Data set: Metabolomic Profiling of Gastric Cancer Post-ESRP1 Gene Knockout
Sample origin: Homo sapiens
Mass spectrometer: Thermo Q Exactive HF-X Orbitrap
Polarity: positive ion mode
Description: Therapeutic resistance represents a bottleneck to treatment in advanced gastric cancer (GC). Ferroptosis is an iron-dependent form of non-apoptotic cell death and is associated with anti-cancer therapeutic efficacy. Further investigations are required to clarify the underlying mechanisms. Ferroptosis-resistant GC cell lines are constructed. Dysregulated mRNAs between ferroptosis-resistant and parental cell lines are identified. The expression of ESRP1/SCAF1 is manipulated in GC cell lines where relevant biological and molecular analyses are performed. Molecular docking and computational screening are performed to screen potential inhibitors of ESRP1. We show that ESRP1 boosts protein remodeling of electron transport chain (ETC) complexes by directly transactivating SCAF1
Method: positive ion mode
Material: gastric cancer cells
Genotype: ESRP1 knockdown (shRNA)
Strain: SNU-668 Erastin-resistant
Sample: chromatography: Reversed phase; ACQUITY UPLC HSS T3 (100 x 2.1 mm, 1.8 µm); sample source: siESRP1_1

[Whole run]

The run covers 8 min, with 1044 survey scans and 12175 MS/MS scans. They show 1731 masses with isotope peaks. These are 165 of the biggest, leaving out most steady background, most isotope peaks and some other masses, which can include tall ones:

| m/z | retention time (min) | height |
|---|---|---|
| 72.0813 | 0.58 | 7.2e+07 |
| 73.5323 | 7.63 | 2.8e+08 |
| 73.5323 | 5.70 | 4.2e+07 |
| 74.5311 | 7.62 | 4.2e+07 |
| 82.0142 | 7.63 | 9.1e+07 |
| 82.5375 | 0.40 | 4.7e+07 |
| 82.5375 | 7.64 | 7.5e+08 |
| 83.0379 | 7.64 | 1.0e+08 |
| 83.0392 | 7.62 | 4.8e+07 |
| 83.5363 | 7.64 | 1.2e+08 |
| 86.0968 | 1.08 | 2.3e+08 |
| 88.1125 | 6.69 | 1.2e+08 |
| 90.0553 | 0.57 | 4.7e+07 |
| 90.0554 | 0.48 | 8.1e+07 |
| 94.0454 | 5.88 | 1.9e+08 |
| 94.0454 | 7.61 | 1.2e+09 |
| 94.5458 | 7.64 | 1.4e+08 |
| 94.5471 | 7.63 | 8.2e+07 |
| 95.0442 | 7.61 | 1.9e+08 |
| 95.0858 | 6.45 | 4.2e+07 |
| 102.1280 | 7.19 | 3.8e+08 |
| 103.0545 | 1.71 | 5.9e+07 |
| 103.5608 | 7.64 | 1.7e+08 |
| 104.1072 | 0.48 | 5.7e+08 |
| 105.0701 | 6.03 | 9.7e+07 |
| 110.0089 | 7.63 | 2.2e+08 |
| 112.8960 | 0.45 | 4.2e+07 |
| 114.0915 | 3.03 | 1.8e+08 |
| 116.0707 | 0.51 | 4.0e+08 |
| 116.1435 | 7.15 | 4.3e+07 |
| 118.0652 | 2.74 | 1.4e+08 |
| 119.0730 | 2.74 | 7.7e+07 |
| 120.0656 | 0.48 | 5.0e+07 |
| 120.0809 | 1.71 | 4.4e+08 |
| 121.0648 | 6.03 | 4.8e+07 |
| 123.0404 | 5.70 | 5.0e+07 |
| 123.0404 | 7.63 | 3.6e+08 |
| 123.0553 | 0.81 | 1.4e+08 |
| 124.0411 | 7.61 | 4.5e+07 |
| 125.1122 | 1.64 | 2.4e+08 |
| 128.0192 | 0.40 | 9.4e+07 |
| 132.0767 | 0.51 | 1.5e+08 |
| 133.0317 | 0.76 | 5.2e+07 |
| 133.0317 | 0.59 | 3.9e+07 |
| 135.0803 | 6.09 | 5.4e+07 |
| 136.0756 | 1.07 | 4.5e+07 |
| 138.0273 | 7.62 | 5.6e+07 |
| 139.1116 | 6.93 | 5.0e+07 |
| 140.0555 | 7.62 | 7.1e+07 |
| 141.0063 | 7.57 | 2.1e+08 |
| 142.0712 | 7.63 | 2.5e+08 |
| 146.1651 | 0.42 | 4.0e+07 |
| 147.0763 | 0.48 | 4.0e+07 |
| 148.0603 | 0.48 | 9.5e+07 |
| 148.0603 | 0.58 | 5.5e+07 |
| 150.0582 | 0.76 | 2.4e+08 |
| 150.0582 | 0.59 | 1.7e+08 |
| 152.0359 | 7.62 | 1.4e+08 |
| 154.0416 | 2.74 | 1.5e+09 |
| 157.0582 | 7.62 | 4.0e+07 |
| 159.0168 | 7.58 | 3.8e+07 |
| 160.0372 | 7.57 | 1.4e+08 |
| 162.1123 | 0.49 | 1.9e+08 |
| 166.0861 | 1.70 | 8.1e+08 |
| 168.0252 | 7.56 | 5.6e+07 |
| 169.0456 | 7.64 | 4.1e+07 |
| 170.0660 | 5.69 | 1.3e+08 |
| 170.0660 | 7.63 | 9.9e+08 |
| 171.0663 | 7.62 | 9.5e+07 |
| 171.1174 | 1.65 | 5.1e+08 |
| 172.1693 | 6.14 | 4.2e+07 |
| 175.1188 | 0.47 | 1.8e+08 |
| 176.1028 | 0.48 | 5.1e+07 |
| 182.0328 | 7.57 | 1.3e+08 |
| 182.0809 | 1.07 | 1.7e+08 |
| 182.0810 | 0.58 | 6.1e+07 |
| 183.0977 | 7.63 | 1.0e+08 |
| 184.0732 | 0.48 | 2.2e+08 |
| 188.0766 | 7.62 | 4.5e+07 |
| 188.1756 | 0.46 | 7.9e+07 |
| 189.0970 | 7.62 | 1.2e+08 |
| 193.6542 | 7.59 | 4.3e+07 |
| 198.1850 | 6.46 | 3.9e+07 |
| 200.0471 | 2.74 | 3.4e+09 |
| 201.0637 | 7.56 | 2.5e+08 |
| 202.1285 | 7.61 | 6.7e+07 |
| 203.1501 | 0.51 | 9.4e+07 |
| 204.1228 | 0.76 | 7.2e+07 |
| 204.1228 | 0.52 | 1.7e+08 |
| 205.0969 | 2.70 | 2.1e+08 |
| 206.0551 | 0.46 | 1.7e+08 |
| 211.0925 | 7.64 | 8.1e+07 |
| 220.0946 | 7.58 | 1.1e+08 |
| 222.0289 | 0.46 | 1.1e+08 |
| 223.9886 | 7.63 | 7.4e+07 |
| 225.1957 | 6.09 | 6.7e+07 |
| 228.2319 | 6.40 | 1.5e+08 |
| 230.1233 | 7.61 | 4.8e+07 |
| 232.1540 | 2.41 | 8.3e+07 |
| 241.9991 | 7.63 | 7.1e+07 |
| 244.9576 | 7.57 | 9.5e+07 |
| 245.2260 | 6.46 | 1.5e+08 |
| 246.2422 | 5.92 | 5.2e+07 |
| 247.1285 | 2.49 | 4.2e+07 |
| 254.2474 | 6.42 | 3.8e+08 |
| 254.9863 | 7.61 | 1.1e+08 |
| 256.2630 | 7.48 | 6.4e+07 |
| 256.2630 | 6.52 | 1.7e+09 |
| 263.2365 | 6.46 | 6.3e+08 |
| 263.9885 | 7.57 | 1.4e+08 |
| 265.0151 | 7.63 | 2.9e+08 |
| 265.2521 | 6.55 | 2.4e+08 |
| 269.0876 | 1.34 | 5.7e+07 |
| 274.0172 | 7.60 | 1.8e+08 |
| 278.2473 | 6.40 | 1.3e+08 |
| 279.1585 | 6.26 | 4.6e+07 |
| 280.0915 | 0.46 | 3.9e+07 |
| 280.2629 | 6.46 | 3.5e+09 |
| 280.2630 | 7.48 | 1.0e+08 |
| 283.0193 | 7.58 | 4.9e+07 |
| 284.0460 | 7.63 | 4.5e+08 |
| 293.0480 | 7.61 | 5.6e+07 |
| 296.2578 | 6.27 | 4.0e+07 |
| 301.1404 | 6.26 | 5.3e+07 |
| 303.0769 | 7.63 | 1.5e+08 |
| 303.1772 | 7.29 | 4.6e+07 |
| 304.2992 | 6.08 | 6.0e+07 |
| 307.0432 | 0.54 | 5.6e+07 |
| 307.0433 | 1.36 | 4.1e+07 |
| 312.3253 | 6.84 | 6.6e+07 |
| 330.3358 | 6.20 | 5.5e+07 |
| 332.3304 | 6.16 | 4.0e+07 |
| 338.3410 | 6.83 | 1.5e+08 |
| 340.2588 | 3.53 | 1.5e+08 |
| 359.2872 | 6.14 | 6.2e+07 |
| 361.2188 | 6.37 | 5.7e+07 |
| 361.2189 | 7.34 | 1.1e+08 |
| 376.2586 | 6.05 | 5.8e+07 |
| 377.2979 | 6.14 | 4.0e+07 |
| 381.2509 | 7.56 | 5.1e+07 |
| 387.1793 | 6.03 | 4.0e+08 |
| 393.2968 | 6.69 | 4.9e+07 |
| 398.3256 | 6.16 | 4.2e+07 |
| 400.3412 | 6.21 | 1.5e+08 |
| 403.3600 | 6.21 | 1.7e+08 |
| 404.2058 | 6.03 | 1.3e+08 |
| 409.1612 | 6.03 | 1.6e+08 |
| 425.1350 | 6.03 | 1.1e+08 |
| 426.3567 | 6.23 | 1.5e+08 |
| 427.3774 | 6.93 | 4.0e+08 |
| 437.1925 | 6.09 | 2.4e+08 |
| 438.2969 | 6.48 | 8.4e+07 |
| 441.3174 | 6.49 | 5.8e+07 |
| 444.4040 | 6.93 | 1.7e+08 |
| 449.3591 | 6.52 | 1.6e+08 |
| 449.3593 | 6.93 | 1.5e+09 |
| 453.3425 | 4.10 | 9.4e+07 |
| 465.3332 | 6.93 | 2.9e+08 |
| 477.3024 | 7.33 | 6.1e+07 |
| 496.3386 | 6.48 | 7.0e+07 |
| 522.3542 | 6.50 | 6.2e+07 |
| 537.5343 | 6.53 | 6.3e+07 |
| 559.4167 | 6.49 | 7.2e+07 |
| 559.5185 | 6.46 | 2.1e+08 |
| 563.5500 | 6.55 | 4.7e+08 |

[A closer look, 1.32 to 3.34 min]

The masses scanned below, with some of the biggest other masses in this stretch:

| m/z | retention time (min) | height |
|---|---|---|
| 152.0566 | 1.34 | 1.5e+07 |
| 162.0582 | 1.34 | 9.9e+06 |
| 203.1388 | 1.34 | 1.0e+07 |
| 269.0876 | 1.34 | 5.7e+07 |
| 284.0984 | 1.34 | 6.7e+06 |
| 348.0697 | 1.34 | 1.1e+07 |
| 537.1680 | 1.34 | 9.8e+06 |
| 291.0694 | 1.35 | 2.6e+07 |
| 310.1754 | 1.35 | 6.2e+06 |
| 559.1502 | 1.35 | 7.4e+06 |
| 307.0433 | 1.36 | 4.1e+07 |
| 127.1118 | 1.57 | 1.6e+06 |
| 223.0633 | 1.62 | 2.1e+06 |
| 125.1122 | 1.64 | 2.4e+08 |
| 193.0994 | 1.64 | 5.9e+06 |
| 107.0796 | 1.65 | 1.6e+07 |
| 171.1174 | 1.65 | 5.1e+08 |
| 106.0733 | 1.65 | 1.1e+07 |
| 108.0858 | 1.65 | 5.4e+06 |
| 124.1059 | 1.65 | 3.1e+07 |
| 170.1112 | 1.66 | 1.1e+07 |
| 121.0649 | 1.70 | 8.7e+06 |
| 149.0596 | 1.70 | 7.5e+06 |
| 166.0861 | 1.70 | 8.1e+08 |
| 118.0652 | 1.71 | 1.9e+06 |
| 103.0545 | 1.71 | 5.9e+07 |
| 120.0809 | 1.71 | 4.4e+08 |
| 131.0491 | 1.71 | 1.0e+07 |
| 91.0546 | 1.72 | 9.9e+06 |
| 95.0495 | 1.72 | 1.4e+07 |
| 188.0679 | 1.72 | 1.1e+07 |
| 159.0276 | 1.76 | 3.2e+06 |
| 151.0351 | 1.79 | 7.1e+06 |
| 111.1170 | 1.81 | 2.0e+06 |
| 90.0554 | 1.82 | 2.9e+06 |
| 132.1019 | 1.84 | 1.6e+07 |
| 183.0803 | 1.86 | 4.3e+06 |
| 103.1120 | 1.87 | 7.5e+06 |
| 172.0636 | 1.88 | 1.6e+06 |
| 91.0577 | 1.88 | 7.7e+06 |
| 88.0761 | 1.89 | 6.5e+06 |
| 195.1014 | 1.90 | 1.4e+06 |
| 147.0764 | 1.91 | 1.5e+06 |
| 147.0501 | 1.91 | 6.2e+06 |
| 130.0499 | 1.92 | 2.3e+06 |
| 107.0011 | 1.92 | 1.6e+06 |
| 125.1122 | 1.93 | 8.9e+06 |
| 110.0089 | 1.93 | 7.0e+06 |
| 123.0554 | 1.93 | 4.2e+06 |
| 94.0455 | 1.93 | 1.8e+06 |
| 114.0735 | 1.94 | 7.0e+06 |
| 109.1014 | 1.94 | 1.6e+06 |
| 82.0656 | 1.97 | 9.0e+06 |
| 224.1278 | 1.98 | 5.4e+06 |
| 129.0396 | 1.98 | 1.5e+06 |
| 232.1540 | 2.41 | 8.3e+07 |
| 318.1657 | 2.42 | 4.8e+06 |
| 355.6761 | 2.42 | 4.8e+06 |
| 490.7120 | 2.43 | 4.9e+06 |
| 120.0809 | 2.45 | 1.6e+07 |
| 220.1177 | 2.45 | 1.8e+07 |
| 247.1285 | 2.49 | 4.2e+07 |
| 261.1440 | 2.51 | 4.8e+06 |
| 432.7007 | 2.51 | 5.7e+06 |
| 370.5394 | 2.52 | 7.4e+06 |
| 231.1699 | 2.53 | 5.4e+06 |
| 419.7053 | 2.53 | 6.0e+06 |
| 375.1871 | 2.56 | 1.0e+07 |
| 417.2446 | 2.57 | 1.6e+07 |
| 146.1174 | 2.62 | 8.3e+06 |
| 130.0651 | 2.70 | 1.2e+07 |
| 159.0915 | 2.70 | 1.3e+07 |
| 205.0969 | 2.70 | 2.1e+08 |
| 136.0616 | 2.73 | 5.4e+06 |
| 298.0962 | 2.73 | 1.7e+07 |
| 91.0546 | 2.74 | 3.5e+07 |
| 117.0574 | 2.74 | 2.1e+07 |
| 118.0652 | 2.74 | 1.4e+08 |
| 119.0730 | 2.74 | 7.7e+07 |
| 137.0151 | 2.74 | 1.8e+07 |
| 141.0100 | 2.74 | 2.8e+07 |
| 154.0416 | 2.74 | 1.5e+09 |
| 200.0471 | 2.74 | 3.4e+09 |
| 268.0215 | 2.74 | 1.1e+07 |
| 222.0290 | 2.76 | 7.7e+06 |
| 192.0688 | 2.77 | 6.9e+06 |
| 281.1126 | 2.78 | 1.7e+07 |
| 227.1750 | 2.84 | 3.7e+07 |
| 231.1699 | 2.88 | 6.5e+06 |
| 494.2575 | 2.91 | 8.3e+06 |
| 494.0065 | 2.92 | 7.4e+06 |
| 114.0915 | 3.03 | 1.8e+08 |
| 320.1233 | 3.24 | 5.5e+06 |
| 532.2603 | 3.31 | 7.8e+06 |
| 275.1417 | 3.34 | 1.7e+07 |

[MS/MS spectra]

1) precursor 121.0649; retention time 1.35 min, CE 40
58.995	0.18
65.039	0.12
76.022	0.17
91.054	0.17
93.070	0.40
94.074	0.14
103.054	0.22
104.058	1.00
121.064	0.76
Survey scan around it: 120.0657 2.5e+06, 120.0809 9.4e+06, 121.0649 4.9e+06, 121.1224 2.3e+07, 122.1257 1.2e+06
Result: Composition C8H9O+; not identified further. The spectrum may be mixed.

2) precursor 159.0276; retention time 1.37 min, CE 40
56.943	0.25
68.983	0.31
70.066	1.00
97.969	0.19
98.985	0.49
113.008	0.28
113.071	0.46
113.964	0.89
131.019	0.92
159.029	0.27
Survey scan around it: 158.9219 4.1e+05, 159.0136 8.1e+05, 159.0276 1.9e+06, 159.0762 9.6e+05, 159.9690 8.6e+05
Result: Composition C5H4N4NaO+; not identified further. Possibly formed in the source. Much of the strong signal is not assigned to this ion. The spectrum may be mixed.

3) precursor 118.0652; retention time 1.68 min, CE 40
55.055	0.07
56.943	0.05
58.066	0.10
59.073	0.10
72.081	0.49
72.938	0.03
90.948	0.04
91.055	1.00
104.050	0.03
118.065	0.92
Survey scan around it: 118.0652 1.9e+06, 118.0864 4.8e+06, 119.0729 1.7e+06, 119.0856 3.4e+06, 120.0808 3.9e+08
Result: Composition C8H8N+; not identified further. (p = 1.00). Class: Indoles and derivatives.
Peaks: 91.055 C7H7+ (HCN lost); 118.065 C8H8N+ (precursor)

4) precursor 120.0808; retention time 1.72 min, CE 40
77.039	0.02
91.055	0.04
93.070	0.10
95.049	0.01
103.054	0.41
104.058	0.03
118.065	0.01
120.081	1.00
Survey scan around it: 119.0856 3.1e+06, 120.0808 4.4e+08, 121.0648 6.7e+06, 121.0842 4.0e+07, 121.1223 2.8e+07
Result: Composition C8H10N+; not identified further. Possibly formed in the source. (p = 1.00).
Peaks: 91.055 C7H7+ (CH3N lost); 93.070 C7H9+ (HCN lost); 103.054 C8H7+ (NH3 lost); 120.081 C8H10N+ (precursor)

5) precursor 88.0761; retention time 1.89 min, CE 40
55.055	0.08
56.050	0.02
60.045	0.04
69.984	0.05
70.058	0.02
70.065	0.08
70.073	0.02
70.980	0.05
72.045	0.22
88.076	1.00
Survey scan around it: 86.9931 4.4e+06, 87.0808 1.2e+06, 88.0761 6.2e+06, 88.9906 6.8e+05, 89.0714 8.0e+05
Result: Composition C4H10NO+; not identified further. (p = 0.92).
Structure candidates for C4H9NO [M+H]+, most likely first: Isobutyramide, CC(C)C(N)=O, p=34%; Dimethylacetamide, CC(=O)N(C)C, p=17%; Butyramide, CCCC(N)=O, p=13%; 2-amino-2-methylcyclopropan-1-ol, CC1(N)CC1O, p=4%; butanal oxime, CCCC=NO, p=4%; none of these, p=28%
Peaks: 56.050 C3H6N+ (CH4O lost); 60.045 C2H6NO+ (C2H4 lost); 70.065 C4H8N+ (H2O lost); 72.045 C3H6NO+ (CH4 lost); 88.076 C4H10NO+ (precursor)

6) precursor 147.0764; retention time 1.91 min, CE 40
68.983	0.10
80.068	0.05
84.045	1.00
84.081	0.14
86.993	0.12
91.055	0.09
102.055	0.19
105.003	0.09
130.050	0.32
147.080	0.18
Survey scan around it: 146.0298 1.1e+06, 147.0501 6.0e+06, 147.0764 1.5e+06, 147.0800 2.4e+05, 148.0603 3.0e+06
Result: [M+H]+ of C5H10N2O3; best candidate, uncertain: Glutamine, NC(=O)CCC(N)C(=O)O. (p = 0.66) Class: Carboxylic acids and derivatives. The spectrum may be mixed.
Structure candidates for C5H10N2O3 [M+H]+, most likely first: Glutamine, NC(=O)CCC(N)C(=O)O, p=66%; none of these, p=34%
Peaks: 84.045 C4H6NO+ (CH5NO2 lost); 102.055 C4H8NO2+ (CH3NO lost); 130.050 C5H8NO3+ (NH3 lost)

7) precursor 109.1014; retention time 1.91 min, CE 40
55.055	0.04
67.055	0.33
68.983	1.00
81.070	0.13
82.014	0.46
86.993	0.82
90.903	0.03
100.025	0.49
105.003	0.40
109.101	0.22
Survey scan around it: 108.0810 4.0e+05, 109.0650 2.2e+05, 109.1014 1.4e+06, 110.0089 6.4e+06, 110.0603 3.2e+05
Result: Best ion formula, uncertain: C8H13+. This spectrum alone may not be enough to confirm it. Much of the strong signal is not assigned to this ion.

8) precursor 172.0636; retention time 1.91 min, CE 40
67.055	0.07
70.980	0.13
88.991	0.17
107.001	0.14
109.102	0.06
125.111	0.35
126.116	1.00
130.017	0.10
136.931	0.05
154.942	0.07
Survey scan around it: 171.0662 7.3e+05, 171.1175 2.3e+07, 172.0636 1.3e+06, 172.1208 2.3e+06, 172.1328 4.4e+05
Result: Fragments with one fitting formula: 109.102 C8H13+, 67.055 C5H7+. The spectrum may be mixed.

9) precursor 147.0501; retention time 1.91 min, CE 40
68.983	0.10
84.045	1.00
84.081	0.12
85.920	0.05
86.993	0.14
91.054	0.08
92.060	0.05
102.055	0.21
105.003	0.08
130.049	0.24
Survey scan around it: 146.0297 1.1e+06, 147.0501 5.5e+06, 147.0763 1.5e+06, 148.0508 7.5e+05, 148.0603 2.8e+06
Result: Not annotated.

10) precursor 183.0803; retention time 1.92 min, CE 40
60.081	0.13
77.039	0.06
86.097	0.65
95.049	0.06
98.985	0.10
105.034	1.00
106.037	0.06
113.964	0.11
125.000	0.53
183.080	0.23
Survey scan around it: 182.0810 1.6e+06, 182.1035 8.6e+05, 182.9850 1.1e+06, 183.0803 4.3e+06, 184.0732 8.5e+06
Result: Mass differences fit C6H6 to 105.034. Fragments with one fitting formula: 86.097 C5H12N+, 77.039 C6H5+, 60.081 C3H10N+.

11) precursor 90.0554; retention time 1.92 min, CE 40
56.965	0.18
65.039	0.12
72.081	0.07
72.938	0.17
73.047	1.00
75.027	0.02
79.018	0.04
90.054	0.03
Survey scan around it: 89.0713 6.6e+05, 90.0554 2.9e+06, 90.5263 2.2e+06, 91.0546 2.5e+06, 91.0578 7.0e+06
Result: Reads as siloxane background ion. (p = 0.95)

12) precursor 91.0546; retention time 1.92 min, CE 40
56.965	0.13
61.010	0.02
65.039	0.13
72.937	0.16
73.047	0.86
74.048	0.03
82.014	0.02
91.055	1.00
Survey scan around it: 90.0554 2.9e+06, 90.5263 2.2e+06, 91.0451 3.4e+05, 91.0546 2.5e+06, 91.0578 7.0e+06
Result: Reads as siloxane background ion. (p = 0.95) The spectrum may be mixed.

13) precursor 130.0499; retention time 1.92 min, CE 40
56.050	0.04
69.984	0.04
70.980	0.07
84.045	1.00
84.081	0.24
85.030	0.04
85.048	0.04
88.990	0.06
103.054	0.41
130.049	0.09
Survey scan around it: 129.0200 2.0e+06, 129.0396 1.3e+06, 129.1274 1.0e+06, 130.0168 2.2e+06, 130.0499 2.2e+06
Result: [M+H]+ of C5H7NO3; best candidate, uncertain: Pyroglutamic acid, O=C1CCC(C(=O)O)N1. (p = 0.68) Class: Carboxylic acids and derivatives. The spectrum may be mixed.
Structure candidates, most likely first: Pyroglutamic acid, O=C1CCC(C(=O)O)N1 as [M+H]+, p=68%; glutamic acid, NC(CCC(=O)O)C(=O)O as [M+H-H2O]+, p=9%; none of these, p=23%
Peaks: 84.045 C4H6NO+ (CH2O2 lost); 130.049 C5H8NO3+ (precursor)

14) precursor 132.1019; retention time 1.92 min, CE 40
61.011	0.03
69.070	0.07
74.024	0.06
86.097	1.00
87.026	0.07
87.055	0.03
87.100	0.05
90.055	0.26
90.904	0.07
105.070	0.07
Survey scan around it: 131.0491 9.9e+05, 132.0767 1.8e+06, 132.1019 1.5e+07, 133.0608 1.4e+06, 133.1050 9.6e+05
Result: [M+H]+ of C6H13NO2; a weak lead is Leucine, CC(C)CC(N)C(=O)O or something close to it. (p = 0.63). Class: Carboxylic acids and derivatives.
Peaks: 69.070 C5H9+ (CH5NO2 lost); 74.024 C2H4NO2+ (C4H10 lost); 86.097 C5H12N+ (CH2O2 lost); 90.055 C3H8NO2+ (C3H6 lost)

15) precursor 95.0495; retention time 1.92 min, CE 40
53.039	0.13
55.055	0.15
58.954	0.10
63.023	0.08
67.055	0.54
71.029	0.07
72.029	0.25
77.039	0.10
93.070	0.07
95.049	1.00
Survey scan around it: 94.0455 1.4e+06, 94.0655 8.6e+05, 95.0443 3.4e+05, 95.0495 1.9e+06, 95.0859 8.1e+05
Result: Mass differences fit H2O to 77.039, CO to 67.055, CH4O to 63.023, C2H2O to 53.039. Fragments with one fitting formula: 77.039 C6H5+, 67.055 C5H7+, 63.023 C5H3+.

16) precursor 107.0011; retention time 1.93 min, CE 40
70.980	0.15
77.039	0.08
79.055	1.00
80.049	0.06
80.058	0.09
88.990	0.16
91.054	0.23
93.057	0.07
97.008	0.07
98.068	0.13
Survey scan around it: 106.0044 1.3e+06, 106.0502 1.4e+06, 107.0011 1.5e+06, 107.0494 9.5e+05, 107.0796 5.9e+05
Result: No confident match or formula. The spectrum may be mixed.

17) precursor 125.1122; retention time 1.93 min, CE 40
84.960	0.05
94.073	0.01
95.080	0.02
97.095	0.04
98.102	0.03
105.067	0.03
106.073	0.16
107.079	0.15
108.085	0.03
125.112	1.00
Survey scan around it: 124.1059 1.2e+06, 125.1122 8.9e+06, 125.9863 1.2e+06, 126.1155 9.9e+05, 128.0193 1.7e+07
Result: Mass differences fit HCN to 98.102.

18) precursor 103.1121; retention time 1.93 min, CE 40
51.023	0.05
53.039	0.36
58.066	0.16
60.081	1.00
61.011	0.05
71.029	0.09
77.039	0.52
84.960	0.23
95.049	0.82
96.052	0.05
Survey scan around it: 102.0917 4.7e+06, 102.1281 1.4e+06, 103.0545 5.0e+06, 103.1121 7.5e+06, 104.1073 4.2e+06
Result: Fragments with one fitting formula: 60.081 C3H10N+.

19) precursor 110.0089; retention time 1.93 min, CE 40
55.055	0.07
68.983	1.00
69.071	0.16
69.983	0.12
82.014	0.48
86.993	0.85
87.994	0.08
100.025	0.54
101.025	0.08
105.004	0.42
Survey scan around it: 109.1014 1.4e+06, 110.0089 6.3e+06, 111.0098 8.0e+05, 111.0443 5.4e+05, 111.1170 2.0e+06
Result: Likely magnesium adduct ion: MgC3H4NO2+. (p = 0.96)

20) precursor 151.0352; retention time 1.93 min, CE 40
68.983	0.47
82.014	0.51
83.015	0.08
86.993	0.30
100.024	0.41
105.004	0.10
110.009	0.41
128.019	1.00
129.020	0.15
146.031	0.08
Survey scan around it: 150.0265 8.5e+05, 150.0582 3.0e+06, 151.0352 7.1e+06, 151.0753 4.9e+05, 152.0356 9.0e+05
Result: Likely magnesium adduct ion: MgC5H7N2O2+. (p = 0.79)

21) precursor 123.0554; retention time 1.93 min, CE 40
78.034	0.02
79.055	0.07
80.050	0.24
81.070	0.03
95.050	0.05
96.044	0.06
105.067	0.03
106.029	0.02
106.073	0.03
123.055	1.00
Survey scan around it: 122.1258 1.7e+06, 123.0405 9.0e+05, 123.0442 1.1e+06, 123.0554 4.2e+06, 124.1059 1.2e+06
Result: [M+H]+ of C6H6N2O, probably Nicotinamide, NC(=O)c1cccnc1. (p = 0.71). Class: Pyridines and derivatives.
Structure candidates for C6H6N2O [M+H]+, most likely first: Nicotinamide, NC(=O)c1cccnc1, p=71%; none of these, p=29%
Peaks: 78.034 C5H4N+ (CH3NO lost); 80.050 C5H6N+ (HNCO lost); 96.044 C5H6NO+ (HCN lost); 106.029 C6H4NO+ (NH3 lost); 123.055 C6H7N2O+ (precursor)

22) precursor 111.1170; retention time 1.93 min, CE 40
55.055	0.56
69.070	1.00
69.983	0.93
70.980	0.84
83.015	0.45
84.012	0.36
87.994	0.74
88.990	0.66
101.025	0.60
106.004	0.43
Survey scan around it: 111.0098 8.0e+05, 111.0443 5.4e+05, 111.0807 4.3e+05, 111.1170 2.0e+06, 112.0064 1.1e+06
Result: Composition C8H15+; not identified further. Possibly formed in the source. Much of the strong signal is not assigned to this ion. The spectrum may be mixed.

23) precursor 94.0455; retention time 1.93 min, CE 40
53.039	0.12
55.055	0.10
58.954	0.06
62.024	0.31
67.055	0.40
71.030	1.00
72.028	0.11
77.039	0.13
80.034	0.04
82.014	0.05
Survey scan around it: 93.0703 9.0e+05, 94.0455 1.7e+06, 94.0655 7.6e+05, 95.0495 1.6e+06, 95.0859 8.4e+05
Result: No confident match or formula.

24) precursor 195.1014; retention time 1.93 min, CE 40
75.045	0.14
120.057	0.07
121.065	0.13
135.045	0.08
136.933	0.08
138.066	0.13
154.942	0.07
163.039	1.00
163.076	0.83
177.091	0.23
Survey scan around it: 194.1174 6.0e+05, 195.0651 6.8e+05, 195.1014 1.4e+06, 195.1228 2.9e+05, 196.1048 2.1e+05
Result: Likely formula C11H14O3 ([M+H]+, ion C11H15O3+). (p = 0.86).
Structure candidates for C11H14O3 [M+H]+, most likely first: 3,3-dimethoxy-1-phenylpropan-1-one, COC(CC(=O)c1ccccc1)OC, p=11%; 1-[3-(dimethoxymethyl)phenyl]ethanone, COC(OC)c1cccc(C(C)=O)c1, p=5%; 1-[4-(dimethoxymethyl)phenyl]ethanone, COC(OC)c1ccc(C(C)=O)cc1, p=3%; none of these, p=81%
Peaks: 75.045 C3H7O2+ (C8H8O lost); 121.065 C8H9O+ (C3H6O2 lost); 135.045 C8H7O2+ (C3H8O lost); 163.076 C10H11O2+ (CH4O lost); 177.091 C11H13O2+ (H2O lost)

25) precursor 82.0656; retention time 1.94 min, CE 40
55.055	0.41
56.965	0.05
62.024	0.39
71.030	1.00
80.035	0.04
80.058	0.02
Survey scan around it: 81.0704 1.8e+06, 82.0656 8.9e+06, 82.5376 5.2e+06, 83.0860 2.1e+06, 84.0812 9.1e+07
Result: Mass differences fit HCN to 55.055. Fragments with one fitting formula: 55.055 C4H7+.

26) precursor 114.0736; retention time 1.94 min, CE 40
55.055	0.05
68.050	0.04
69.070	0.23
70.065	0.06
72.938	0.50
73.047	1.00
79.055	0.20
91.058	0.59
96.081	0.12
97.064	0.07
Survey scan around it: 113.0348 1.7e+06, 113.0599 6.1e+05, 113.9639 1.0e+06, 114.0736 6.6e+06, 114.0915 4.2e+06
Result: No confident match or formula.

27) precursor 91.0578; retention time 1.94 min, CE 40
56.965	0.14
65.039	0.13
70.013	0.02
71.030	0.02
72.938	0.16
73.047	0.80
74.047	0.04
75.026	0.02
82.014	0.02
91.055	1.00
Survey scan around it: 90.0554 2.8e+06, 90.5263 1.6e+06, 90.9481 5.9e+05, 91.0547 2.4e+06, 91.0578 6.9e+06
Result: Reads as siloxane background ion. (p = 0.95)

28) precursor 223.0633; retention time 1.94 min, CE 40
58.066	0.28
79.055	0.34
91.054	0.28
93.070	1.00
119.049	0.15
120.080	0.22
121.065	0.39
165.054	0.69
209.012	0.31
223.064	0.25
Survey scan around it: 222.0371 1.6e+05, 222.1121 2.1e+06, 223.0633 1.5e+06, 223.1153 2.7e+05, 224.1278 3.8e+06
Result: Fragments with one fitting formula: 121.065 C8H9O+, 120.080 C8H10N+, 93.070 C7H9+, 91.054 C7H7+, 79.055 C6H7+, 58.066 C3H8N+.

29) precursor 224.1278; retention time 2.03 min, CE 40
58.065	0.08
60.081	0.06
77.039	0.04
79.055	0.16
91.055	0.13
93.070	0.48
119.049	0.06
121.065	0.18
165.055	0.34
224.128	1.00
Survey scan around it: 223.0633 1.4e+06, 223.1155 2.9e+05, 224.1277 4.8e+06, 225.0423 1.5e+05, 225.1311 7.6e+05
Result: Composition C12H18NO3+; not identified further. (p = 1.00).
Structure candidates for C12H18NO3 [M]+, most likely first: tyrosine betaine, C[N+](C)(C)C(Cc1ccc(O)cc1)C(=O)O, p=10%; C[N+](C)(C)CC(OC(=O)O)c1ccccc1 (in silico), p=5%; none of these, p=85%
Peaks: 58.065 C3H8N+ (C9H10O3 lost); 60.081 C3H10N+ (C9H8O3 lost); 77.039 C6H5+ (C6H13NO3 lost); 79.055 C6H7+ (C6H11NO3 lost); 91.055 C7H7+ (C5H11NO3 lost); 93.070 C7H9+ (C5H9NO3 lost); 119.049 C8H7O+ (C4H11NO2 lost); 121.065 C8H9O+ (C4H9NO2 lost); 165.055 C9H9O3+ (C3H9N lost); 224.128 C12H18NO3+ (precursor)

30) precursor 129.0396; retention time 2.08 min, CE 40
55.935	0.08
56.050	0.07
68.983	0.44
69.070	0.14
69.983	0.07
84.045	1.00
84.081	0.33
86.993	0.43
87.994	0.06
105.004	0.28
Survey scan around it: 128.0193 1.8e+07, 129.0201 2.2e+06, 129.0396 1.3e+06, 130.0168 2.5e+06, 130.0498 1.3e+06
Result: Likely magnesium adduct ion: MgC4H9O3+. (p = 0.75) The spectrum may be mixed.

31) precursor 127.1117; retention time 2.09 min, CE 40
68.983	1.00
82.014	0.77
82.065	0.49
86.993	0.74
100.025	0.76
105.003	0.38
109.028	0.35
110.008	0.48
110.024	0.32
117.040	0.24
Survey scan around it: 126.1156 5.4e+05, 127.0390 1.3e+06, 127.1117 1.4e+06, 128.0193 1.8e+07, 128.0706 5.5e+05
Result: Best ion formula, uncertain: C8H15O+. This ion alone may not settle the call. Much of the strong signal is not assigned to this ion. The spectrum may be mixed.

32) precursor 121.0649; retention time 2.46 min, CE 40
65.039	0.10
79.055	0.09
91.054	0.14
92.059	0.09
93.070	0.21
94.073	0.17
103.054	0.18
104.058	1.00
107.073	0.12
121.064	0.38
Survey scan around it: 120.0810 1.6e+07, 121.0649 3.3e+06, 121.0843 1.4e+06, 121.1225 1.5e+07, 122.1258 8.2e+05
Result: Composition C8H9O+; not identified further. The spectrum may be mixed.

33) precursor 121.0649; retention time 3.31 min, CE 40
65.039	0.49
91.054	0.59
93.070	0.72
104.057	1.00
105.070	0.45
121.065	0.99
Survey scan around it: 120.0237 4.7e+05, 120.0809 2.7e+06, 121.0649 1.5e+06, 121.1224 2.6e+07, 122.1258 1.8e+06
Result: Composition C8H9O+; not identified further. (p = 0.93) The spectrum may be mixed.
Peaks: 65.039 C5H5+ (C3H4O lost); 91.054 C7H7+ (CH2O lost); 93.070 C7H9+ (CO lost); 121.065 C8H9O+ (precursor)

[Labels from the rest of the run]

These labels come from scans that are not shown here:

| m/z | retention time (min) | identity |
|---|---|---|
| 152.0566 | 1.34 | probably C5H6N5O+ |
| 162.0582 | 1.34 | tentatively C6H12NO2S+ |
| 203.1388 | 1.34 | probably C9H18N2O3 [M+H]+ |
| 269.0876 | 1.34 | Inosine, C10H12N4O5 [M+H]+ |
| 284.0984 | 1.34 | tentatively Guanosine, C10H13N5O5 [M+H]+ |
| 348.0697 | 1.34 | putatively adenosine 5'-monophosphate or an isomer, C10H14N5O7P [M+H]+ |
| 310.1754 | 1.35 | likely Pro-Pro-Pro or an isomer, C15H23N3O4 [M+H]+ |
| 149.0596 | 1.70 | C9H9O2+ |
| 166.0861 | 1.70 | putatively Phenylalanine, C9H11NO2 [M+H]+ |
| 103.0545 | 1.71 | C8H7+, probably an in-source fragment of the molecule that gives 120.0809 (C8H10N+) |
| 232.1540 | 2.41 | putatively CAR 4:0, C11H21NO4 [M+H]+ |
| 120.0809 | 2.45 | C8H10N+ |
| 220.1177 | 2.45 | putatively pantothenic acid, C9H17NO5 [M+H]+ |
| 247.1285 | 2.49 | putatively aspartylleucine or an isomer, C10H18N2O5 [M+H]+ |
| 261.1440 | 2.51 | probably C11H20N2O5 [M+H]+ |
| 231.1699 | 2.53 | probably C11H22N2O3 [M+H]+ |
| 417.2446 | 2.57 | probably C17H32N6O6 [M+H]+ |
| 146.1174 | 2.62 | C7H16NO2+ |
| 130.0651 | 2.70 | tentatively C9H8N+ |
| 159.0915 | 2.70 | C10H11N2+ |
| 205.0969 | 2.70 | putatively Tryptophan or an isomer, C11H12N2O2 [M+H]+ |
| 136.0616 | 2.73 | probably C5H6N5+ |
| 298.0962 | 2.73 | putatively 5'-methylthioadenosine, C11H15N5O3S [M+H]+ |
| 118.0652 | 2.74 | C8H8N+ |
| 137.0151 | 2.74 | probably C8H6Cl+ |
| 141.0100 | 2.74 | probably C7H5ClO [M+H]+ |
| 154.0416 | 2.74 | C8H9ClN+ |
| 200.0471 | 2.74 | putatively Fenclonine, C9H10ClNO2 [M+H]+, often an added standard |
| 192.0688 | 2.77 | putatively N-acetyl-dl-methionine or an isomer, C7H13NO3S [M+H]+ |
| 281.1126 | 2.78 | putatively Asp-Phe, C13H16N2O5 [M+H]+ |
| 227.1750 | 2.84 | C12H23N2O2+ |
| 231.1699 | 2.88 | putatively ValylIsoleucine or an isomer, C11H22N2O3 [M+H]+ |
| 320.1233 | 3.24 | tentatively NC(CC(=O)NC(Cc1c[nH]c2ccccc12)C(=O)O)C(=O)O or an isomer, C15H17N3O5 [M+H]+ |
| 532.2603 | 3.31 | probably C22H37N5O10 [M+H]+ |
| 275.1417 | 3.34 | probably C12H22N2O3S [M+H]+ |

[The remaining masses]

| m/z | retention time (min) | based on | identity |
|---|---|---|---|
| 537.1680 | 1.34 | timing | probably [2M+H]+ of the molecule that gives 269.0876 (Inosine) |
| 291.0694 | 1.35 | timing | probably [M+Na]+ of the molecule that gives 269.0876 (Inosine) |
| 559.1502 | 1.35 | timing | probably [2M+Na]+ of the molecule that gives 269.0876 (Inosine) |
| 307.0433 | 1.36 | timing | probably [M+K]+ of the molecule that gives 269.0876 (Inosine) |
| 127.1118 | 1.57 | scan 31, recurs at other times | tentatively C8H15O+ (the spectrum may be mixed) (perhaps background, or a peak's tail) |
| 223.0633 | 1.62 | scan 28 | no label |
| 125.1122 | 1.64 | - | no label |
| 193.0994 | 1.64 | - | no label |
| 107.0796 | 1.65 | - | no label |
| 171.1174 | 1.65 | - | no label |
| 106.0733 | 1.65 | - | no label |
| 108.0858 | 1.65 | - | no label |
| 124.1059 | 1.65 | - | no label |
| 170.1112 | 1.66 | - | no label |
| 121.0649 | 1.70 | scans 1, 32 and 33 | probably C8H9O+ (the spectrum may be mixed) |
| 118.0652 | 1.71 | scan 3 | C8H8N+ |
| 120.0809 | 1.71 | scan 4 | C8H10N+ |
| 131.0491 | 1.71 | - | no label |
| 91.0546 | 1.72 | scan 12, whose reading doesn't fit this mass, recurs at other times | no label (perhaps background, or a peak's tail) |
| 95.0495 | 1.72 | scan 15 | no label |
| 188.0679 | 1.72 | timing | probably [M+Na]+ of the molecule that gives 166.0861 (putatively Phenylalanine) |
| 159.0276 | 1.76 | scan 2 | probably C5H4N4NaO+ (the spectrum may be mixed) |
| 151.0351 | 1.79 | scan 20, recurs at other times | probably a magnesium adduct ion (perhaps background, or a peak's tail) |
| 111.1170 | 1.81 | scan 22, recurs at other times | probably C8H15+ (the spectrum may be mixed) (perhaps background, or a peak's tail) |
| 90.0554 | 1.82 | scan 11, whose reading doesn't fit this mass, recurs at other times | no label (perhaps background, or a peak's tail) |
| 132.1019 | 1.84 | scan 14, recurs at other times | tentatively Leucine or an isomer, C6H13NO2 [M+H]+ (perhaps background, or a peak's tail) |
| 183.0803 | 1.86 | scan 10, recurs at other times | no label (perhaps background, or a peak's tail) |
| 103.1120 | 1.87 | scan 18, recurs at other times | no label (perhaps background, or a peak's tail) |
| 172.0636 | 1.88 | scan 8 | no label |
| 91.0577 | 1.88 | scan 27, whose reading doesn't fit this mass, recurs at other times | no label (perhaps background, or a peak's tail) |
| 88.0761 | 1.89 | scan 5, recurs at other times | C4H10NO+ (perhaps background, or a peak's tail) |
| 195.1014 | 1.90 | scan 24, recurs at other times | probably C11H14O3 [M+H]+ (perhaps background, or a peak's tail) |
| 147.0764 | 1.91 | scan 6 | tentatively Glutamine, C5H10N2O3 [M+H]+ (the spectrum may be mixed) |
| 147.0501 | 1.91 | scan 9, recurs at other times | no label (perhaps background, or a peak's tail) |
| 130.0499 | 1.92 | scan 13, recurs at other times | tentatively Pyroglutamic acid, C5H7NO3 [M+H]+ (the spectrum may be mixed) (perhaps background, or a peak's tail) |
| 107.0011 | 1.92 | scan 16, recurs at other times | no label (perhaps background, or a peak's tail) |
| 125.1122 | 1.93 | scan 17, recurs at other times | no label (perhaps background, or a peak's tail) |
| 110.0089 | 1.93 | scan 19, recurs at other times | probably a magnesium adduct ion (perhaps background, or a peak's tail) |
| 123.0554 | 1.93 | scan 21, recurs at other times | likely Nicotinamide, C6H6N2O [M+H]+ (perhaps background, or a peak's tail) |
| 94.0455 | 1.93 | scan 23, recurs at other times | no label (perhaps background, or a peak's tail) |
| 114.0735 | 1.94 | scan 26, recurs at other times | no label (perhaps background, or a peak's tail) |
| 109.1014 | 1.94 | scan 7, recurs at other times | tentatively C8H13+ (the spectrum may be mixed) (perhaps background, or a peak's tail) |
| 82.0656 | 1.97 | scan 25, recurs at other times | no label (perhaps background, or a peak's tail) |
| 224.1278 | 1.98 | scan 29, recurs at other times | C12H18NO3+ (perhaps background, or a peak's tail) |
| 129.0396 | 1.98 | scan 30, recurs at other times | probably a magnesium adduct ion (perhaps background, or a peak's tail) |
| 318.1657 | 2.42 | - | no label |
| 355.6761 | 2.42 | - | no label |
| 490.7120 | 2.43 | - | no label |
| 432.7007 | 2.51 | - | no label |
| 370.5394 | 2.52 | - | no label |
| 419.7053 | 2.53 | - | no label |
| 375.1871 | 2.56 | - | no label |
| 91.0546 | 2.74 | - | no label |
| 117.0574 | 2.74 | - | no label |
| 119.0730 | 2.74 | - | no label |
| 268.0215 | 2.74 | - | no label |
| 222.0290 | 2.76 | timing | probably [M+Na]+ of the molecule that gives 200.0471 (putatively Fenclonine), often an added standard |
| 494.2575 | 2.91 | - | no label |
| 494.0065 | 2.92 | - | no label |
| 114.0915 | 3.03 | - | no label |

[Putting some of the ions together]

- At 1.34 min, 5 masses probably come from one molecule, Inosine (C10H12N4O5): 269.0876 [M+H]+, 291.0694 [M+Na]+, 307.0433 [M+K]+, 537.1680 [2M+H]+ and 559.1502 [2M+Na]+.
- At 1.70 min, 2 masses probably come from one molecule, putatively Phenylalanine (C9H11NO2): 166.0861 [M+H]+ and 188.0679 [M+Na]+.
- At 2.74 min, 2 masses probably come from one molecule, putatively Fenclonine (C9H10ClNO2), often an added standard: 200.0471 [M+H]+ and 222.0290 [M+Na]+.